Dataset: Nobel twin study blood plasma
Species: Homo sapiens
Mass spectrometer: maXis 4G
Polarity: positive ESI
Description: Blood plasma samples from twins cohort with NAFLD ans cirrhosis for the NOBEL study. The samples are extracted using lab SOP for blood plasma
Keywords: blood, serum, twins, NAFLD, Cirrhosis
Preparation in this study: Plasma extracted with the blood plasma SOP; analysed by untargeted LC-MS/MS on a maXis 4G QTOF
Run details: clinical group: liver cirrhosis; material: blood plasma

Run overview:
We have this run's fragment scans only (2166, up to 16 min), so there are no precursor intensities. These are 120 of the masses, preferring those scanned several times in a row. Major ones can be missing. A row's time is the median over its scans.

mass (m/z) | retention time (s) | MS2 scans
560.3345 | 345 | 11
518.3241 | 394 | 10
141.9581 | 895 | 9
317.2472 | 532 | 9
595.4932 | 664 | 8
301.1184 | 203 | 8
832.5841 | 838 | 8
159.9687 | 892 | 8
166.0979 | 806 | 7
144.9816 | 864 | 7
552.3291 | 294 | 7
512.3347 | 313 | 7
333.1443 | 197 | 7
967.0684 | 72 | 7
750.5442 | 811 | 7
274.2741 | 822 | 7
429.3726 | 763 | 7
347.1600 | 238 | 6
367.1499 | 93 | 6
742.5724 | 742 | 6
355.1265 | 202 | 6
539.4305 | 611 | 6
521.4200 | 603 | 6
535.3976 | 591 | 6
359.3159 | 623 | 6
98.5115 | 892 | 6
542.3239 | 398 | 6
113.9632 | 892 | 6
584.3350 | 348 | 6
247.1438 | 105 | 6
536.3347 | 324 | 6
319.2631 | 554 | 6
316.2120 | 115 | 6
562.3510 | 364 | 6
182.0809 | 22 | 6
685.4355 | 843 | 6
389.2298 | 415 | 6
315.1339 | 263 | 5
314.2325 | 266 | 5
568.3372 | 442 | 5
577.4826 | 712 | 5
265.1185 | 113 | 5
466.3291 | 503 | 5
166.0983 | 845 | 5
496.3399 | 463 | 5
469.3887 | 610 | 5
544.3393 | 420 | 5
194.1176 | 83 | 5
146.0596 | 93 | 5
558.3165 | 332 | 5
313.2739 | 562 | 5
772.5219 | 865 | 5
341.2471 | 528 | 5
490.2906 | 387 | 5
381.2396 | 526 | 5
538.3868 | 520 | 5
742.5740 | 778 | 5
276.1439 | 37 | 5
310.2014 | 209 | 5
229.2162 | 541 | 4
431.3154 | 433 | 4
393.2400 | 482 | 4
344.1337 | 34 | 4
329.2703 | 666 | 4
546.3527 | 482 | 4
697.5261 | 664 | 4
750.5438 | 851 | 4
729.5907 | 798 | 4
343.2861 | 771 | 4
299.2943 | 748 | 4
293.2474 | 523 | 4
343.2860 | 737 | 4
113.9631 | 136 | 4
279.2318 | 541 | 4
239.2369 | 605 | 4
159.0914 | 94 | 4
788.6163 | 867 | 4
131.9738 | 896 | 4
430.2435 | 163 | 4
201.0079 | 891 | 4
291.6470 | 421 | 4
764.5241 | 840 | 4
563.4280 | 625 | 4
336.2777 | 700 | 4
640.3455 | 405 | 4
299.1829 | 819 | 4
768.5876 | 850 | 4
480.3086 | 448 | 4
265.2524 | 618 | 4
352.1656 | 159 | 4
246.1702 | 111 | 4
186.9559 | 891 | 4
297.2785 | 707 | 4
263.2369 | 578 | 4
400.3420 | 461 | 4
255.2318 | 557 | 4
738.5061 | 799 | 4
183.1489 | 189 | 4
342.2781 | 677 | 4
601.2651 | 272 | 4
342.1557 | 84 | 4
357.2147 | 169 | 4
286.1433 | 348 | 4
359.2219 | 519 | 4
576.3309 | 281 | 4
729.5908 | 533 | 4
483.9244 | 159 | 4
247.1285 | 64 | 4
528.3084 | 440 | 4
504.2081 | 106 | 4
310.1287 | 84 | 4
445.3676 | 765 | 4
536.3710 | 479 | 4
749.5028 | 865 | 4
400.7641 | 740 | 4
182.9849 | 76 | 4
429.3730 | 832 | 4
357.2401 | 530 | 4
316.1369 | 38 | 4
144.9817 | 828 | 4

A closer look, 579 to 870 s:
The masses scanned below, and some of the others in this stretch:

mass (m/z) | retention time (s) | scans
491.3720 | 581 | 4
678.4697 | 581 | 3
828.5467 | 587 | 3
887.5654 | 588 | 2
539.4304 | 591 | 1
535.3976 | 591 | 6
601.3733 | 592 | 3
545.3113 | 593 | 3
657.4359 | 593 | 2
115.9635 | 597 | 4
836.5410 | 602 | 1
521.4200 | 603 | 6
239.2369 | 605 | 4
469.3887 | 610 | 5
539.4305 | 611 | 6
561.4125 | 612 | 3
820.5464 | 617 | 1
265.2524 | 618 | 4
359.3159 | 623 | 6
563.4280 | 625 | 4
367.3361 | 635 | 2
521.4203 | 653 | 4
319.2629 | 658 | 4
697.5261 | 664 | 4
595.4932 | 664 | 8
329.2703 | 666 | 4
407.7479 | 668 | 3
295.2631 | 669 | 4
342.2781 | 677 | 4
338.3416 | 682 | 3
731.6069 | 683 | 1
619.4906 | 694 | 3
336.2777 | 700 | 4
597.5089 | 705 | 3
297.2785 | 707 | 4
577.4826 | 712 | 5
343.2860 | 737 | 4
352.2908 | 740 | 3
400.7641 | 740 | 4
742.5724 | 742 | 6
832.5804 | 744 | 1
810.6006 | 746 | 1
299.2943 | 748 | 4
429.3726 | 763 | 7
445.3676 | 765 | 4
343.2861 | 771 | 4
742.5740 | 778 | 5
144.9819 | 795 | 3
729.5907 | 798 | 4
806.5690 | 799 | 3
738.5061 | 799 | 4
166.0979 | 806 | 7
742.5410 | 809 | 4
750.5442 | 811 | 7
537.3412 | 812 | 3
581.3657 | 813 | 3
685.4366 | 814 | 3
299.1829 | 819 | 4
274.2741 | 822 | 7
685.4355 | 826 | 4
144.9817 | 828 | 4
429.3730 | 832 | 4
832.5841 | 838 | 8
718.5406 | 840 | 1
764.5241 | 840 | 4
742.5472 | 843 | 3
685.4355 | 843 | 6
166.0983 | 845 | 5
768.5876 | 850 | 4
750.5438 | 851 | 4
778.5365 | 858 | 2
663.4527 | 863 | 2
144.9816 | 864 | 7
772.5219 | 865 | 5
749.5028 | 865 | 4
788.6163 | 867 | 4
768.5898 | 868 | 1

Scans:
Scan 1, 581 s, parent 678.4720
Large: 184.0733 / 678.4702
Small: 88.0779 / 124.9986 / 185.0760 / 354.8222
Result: C35H69NO9P+; most likely C35H69NO9P as [M]+. No structure assigned. This scan alone may not settle the call. Confidence 0.74.
Fragment ions:
  124.9986 C2H6O4P+
  184.0733 C5H15NO4P+
  678.4702 C35H69NO9P+ (precursor)

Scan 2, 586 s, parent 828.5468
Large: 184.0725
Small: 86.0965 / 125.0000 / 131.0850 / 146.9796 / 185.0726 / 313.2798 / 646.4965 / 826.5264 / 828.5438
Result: Ion formula probably C46H80NNaO8P+. This scan alone may not settle the call. Confidence 0.78.
Fragment ions:
  86.0965 C5H12N+
  828.5438 C46H80NNaO8P+ (precursor)

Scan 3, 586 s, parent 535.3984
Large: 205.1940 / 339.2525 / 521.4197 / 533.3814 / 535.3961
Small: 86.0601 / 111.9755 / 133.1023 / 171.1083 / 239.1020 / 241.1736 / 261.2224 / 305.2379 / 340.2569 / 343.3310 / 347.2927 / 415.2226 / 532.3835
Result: Ion formula probably C32H55O6+. This scan alone may not settle the call. Some main peaks are unassigned, so the spectrum may be mixed.

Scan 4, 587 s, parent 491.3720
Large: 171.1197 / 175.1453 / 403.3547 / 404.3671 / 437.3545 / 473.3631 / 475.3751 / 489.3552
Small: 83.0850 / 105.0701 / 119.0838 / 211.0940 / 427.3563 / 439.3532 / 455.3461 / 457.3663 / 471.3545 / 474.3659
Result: The ion is C30H51O5+.

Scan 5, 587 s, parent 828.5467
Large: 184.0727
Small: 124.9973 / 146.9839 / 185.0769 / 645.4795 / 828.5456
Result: Ion formula probably C46H80NNaO8P+. This scan alone may not settle the call. Confidence 0.79.
Fragment ions:
  146.9839 C4H4O4P+
  828.5456 C46H80NNaO8P+ (precursor)

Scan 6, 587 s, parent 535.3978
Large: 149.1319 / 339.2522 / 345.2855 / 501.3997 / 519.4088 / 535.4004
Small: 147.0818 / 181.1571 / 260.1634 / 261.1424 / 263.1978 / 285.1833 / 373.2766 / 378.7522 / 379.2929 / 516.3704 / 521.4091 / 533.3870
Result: Ion formula probably C32H55O6+. This scan alone may not settle the call.

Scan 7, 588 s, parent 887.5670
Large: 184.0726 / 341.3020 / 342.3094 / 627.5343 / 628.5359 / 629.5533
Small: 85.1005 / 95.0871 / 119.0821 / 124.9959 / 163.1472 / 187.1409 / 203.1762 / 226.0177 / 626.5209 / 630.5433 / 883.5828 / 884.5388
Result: By mass alone: 163.1472 C12H19+, 85.1005 C6H13+. No formula scored well. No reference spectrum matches.

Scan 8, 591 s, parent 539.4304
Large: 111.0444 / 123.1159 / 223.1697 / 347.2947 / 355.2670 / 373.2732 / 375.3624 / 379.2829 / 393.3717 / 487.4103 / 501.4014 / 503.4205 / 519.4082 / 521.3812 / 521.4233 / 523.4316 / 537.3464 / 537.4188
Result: Ion formula probably C32H59O6+. This scan alone may not settle the call.

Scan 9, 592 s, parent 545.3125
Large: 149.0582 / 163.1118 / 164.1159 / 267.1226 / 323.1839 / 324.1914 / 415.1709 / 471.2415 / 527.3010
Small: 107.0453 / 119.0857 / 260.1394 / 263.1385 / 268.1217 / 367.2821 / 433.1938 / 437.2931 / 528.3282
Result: The ion is C31H45O8+. This scan alone may not settle the call. Confidence 0.92.
Structure candidates for C31H44O8 [M+H]+, most likely first:
  CC(C)(C)c1cc(CCC(=O)OCC(CO)(CO)COC(=O)CCc2ccc(O)c(C(C)(C)C)c2)ccc1O: 0.18
  none of these: 0.82
Fragment ions:
  119.0857 C9H11+
  163.1118 C11H15O+
  260.1394 C16H20O3+•
  267.1226 C14H19O5+
  323.1839 C18H27O5+
  324.1914 C18H28O5+•
  367.2821 C22H39O4+ loss of C9H6O4
  527.3010 C31H43O7+ loss of H2O

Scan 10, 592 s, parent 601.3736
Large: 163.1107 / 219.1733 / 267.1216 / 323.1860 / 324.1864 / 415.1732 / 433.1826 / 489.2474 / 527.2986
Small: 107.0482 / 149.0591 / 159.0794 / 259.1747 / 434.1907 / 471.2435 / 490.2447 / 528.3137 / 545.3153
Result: Ion formula probably C35H53O8+. Confidence 0.55.
Structure candidates for C35H52O8 [M+H]+, most likely first:
  CC(C)(C)c1cc(CCC(=O)OCC(CO)(CO)COC(=O)CCc2cc(C(C)(C)C)c(O)c(C(C)(C)C)c2)ccc1O (in silico): 0.13
  none of these: 0.87
Fragment ions:
  107.0482 C7H7O+
  149.0591 C9H9O2+
  159.0794 C11H11O+
  163.1107 C11H15O+
  219.1733 C15H23O+
  267.1216 C14H19O5+
  415.1732 C23H27O7+ loss of C12H26O
  489.2474 C27H37O8+ loss of C8H16
  527.2986 C31H43O7+ loss of C4H10O

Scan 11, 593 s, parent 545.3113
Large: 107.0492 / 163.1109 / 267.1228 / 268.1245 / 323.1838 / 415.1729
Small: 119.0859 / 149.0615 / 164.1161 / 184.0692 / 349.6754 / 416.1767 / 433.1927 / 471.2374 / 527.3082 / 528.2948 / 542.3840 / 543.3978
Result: Ion formula probably C31H45O8+. Confidence 0.86.
Structure candidates for C31H44O8 [M+H]+, most likely first:
  CC(C)(C)c1cc(CCC(=O)OCC(CO)(CO)COC(=O)CCc2ccc(O)c(C(C)(C)C)c2)ccc1O: 0.22
  20-Methoxy-Fijianolide A, C=C1CC(C)CC2CC=CC(CC=CC(=O)OC3CC(OC3(C=CC3CC(C)=CCO3)OC)C(O)C(O)C1)O2: 0.05
  fijianolide H, C=C1CC(C)CC2CC=CC(CC=CC(=O)OC3CC(OC3C=CC3CC(C)=CC(OC)O3)C(O)C(O)C1)O2: 0.03
  none of these: 0.70
Fragment ions:
  107.0492 C7H7O+
  119.0859 C9H11+
  163.1109 C11H15O+
  267.1228 C14H19O5+
  323.1838 C18H27O5+
  415.1729 C23H27O7+ loss of C8H18O
  471.2374 C27H35O7+ loss of C4H10O

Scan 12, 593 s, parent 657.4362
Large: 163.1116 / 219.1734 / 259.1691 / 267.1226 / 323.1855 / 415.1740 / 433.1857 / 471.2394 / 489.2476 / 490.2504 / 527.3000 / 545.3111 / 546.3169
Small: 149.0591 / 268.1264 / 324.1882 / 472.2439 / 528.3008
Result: [M+H]+ of C39H60O8; best candidate, uncertain: CC(C)(C)c1cc(CCC(=O)OCC(CO)(CO)COC(=O)CCc2cc(C(C)(C)C)c(O)c(C(C)(C)C)c2)cc(C(C)(C)C)c1O. Confidence 0.59.
Structure candidates for C39H60O8 [M+H]+, most likely first:
  CC(C)(C)c1cc(CCC(=O)OCC(CO)(CO)COC(=O)CCc2cc(C(C)(C)C)c(O)c(C(C)(C)C)c2)cc(C(C)(C)C)c1O: 0.59
  CC(C)(C)c1cc(CCC(=O)OCC(C)(COC(=O)CCc2cc(C(C)(C)C)c(O)c(C(C)(C)C)c2)C(O)O)cc(C(C)(C)C)c1O: 0.04
  none of these: 0.37
Fragment ions:
  149.0591 C9H9O2+
  163.1116 C11H15O+
  219.1734 C15H23O+
  259.1691 C17H23O2+
  267.1226 C14H19O5+
  323.1855 C18H27O5+
  415.1740 C23H27O7+
  433.1857 C23H29O8+
  489.2476 C27H37O8+ loss of C12H24
  527.3000 C31H43O7+ loss of C8H18O
  545.3111 C31H45O8+ loss of C8H16

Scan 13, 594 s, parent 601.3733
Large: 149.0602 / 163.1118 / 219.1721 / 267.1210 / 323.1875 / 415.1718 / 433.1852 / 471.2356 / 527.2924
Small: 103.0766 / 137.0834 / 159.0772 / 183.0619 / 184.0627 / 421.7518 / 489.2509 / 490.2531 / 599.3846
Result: Ion formula probably C35H53O8+.

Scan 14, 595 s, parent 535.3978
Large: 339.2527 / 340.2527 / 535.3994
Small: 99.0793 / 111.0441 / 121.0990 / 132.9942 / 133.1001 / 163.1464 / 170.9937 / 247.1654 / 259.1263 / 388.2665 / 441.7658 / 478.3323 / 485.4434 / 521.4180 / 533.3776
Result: Ion formula probably C32H55O6+. This scan alone may not settle the call. Confidence 0.69.
Fragment ions:
  99.0793 C6H11O+
  111.0441 C6H7O2+
  133.1001 C10H13+
  339.2527 C20H35O4+ loss of C12H20O2
  535.3994 C32H55O6+ (precursor)

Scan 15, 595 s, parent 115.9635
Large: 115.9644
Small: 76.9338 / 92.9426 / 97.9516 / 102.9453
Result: Likely inorganic or metal-containing ion. Confidence 0.80.

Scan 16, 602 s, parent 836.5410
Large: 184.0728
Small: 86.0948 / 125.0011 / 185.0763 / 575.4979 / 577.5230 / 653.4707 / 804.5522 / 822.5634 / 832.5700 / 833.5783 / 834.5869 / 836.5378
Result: [M+H]+ of C46H78NO10P; a weak lead is CCCc1oc(CCCCCCCCC(=O)OCC(COP(=O)([O-])OCC[N+](C)(C)C)OC(=O)CCCC=CCC=CCC=CCC=CCCCCCO)c(C)c1C or something close to it. Confidence 0.51.
Fragment ions:
  184.0728 C5H15NO4P+
  836.5378 C46H79NO10P+ (precursor)

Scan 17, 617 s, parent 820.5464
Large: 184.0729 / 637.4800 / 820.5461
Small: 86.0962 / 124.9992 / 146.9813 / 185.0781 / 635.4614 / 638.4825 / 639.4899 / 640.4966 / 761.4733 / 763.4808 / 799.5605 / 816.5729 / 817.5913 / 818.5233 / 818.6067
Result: The ion is C44H80NNaO9P+. Confidence 0.94. Class: Glycerophospholipids.
Fragment ions:
  86.0962 C5H12N+
  146.9813 C2H5NaO4P+
  639.4899 C41H68O3P+
  761.4733 C41H71NaO9P+ loss of C3H9N
  820.5461 C44H80NNaO9P+ (precursor)

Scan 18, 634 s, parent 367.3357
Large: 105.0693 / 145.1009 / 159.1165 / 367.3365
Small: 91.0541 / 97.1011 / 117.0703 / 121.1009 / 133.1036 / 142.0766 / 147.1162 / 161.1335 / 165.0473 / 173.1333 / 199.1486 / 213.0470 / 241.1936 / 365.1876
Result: The ion is C27H43+. Confidence 0.99.
Structure candidates for C27H42 [M+H]+, most likely first:
  CC(C)=CCCC(C)C1CCC2C3CC=C4C=CCCC4(C)C3CCC12C: 0.14
  CC(C)=CCCC(C)C1CCC2C3=C(CCC21C)C1(C)CCCC=C1CC3: 0.07
  CC(=CCCC(C)C)C1CCC2C3CC=C4C=CCCC4(C)C3CCC12C: 0.04
  none of these: 0.75
Fragment ions:
  91.0541 C7H7+
  97.1011 C7H13+
  105.0693 C8H9+
  117.0703 C9H9+
  121.1009 C9H13+
  142.0766 C11H10+•
  145.1009 C11H13+
  147.1162 C11H15+
  159.1165 C12H15+
  241.1936 C18H25+ loss of C9H18
  367.3365 C27H43+ (precursor)

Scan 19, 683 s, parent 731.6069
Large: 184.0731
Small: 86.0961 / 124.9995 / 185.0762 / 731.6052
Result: The ion is C41H84N2O6P+. Confidence 1.00.
Fragment ions:
  124.9995 C2H6O4P+
  184.0731 C5H15NO4P+

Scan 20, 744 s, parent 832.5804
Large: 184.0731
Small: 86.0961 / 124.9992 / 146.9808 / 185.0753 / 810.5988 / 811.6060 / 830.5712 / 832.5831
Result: The ion is C46H84NNaO8P+. Another ion of the same compound would help confirm this. Confidence 0.95.

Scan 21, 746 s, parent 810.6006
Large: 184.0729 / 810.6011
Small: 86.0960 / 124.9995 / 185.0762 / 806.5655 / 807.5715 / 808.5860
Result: phosphatidylcholine; PC 38:4; C46H84NO8P; [M+H]+.
Fragment ions:
  124.9995 C2H6O4P+
  184.0729 C5H15NO4P+
  810.6011 C46H85NO8P+ (precursor)

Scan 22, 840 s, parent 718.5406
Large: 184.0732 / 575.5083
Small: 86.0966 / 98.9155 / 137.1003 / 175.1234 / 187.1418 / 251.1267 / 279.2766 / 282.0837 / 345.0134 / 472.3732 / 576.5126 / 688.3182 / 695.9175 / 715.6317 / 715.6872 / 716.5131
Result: PC 31:1, C39H76NO8P, [M+H]+; phosphatidylcholine by its class-specific fragments.
Fragment ions:
  86.0966 C5H12N+
  184.0732 C5H15NO4P+
  251.1267 C14H19O4+

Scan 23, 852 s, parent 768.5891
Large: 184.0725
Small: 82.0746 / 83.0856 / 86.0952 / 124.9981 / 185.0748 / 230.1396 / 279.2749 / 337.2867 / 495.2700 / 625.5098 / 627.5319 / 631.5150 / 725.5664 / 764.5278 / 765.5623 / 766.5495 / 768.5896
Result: ether phosphatidylcholine; PC O-36:4; C44H82NO7P; [M+H]+.
Fragment ions:
  184.0725 C5H15NO4P+
  768.5896 C44H83NO7P+ (precursor)

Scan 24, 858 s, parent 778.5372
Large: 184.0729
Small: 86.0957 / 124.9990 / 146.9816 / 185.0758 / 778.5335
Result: C44H77NO8P+; most likely C44H76NO8P as [M+H]+. No structure assigned. Confidence 0.96.
Fragment ions:
  124.9990 C2H6O4P+
  184.0729 C5H15NO4P+
  778.5335 C44H77NO8P+ (precursor)

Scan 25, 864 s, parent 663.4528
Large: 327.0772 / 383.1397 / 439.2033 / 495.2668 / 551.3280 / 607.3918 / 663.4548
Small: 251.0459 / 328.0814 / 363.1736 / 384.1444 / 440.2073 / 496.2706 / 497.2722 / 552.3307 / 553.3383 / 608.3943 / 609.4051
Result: Tris(2,4-di-tert-butylphenyl)phosphate, C42H63O4P, [M+H]+, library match (level 2). SMILES c1(C(C)(C)C)ccc(OP(=O)(Oc2ccc(C(C)(C)C)cc2C(C)(C)C)Oc2ccc(C(C)(C)C)cc2C(C)(C)C)c(C(C)(C)C)c1.
Fragment ions:
  327.0772 C18H16O4P+
  383.1397 C22H24O4P+
  439.2033 C26H32O4P+
  551.3280 C34H48O4P+ loss of C8H16
  607.3918 C38H56O4P+ loss of C4H8
  663.4548 C42H64O4P+ (precursor)

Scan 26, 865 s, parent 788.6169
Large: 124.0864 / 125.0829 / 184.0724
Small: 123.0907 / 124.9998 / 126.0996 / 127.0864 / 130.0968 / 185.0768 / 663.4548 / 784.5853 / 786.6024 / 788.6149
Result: Fragments are those of a phosphatidylcholine. Mass fits PC 36:1, C44H86NO8P, as [M+H]+. Sum composition; the individual chains are not resolved.
Fragment ions:
  184.0724 C5H15NO4P+
  788.6149 C44H87NO8P+ (precursor)

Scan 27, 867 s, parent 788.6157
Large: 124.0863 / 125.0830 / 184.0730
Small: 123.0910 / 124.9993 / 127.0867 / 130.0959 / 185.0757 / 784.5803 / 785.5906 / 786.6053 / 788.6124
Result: Fragments are those of a phosphatidylcholine. Mass fits PC 36:1, C44H86NO8P, as [M+H]+.
Fragment ions:
  124.9993 C2H6O4P+
  184.0730 C5H15NO4P+

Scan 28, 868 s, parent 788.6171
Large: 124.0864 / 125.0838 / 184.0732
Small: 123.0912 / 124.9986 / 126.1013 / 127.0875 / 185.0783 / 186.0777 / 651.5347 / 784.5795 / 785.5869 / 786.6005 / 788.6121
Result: Lipid: PC 36:1 (C44H86NO8P, [M+H]+). Only the total of carbons and double bonds is known.
Fragment ions:
  184.0732 C5H15NO4P+
  788.6121 C44H87NO8P+ (precursor)

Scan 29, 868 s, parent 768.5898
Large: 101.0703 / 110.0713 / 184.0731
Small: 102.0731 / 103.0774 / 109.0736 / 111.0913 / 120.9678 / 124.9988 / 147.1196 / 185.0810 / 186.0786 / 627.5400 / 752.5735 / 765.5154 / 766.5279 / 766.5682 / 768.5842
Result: ether phosphatidylcholine; PC O-36:4; C44H82NO7P; [M+H]+. Only the total of carbons and double bonds is known.
Fragment ions:
  184.0731 C5H15NO4P+
  185.0810 C9H13O4+
  768.5842 C44H83NO7P+ (precursor)

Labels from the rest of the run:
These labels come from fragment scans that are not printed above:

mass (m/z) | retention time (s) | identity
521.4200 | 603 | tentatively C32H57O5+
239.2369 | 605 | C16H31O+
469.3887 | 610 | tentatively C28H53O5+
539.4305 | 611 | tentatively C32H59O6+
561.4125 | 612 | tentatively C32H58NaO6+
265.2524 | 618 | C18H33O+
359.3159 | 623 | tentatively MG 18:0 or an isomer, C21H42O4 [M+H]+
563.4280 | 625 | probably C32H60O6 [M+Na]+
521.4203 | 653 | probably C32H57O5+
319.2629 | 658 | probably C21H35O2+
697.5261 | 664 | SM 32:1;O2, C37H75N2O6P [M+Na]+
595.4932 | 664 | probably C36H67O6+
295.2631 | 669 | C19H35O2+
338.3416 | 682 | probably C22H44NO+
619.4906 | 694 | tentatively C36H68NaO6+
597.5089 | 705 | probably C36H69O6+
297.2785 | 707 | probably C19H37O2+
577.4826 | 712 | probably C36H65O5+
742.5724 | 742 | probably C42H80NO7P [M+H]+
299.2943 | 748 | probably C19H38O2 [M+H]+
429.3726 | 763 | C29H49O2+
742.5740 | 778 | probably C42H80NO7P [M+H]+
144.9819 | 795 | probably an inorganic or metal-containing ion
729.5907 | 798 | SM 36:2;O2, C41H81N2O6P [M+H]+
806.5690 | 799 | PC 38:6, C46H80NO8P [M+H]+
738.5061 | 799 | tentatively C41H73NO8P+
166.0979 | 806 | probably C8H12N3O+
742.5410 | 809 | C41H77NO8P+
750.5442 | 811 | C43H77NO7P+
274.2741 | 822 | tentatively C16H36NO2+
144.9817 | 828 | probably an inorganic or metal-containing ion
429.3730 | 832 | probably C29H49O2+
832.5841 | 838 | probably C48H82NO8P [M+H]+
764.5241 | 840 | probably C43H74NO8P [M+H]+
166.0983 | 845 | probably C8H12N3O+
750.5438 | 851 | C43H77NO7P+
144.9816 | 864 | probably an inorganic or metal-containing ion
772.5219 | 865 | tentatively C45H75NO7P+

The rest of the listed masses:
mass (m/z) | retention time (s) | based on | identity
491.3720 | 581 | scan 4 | probably C30H51O5+
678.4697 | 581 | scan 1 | probably C35H69NO9P [M]+
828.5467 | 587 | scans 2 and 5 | tentatively C46H80NNaO8P+
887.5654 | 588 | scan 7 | unassigned
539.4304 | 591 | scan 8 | tentatively C32H59O6+
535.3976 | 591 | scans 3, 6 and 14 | tentatively C32H55O6+ (the spectrum may be mixed)
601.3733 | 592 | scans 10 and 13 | tentatively C35H53O8+
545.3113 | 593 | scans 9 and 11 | probably C31H45O8+
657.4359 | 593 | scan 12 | tentatively CC(C)(C)c1cc(CCC(=O)OCC(CO)(CO)COC(=O)CCc2cc(C(C)(C)C)c(O)c(C(C)(C)C)c2)cc(C(C)(C)C)c1O, C39H60O8 [M+H]+, usually a lab contaminant
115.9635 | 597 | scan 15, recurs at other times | probably an inorganic or metal-containing ion (perhaps background, or a peak's tail)
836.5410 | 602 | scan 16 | tentatively CCCc1oc(CCCCCCCCC(=O)OCC(COP(=O)([O-])OCC[N+](C)(C)C)OC(=O)CCCC=CCC=CCC=CCC=CCCCCCO)c(C)c1C or an isomer, C46H78NO10P [M+H]+
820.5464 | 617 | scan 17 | C44H80NNaO9P+
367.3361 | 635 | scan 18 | C27H43+
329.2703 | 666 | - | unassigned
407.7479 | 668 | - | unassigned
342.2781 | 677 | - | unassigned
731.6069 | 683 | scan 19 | C41H84N2O6P+
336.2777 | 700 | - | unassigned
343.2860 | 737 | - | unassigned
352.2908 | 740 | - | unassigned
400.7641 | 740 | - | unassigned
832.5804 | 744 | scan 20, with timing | probably [M+Na]+ of the molecule that gives 810.6006 (PC 38:4)
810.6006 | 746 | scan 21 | PC 38:4, C46H84NO8P [M+H]+
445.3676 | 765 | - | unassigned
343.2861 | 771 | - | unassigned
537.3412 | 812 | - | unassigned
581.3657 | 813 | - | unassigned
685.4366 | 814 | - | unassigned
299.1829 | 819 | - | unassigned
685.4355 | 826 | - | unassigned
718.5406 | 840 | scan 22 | PC 31:1, C39H76NO8P [M+H]+
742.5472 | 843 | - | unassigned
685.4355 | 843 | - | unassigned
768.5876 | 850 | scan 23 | PC O-36:4, C44H82NO7P [M+H]+
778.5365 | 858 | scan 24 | probably C44H76NO8P [M+H]+
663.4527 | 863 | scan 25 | putatively Tris(2,4-di-tert-butylphenyl)phosphate, C42H63O4P [M+H]+, usually a lab contaminant
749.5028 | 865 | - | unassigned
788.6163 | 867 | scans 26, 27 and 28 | PC 36:1, C44H86NO8P [M+H]+
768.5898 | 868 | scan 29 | PC O-36:4, C44H82NO7P [M+H]+

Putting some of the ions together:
- At 746 s, 2 masses probably come from one molecule, PC 38:4 (C46H84NO8P): 810.6006 [M+H]+ and 832.5804 [M+Na]+.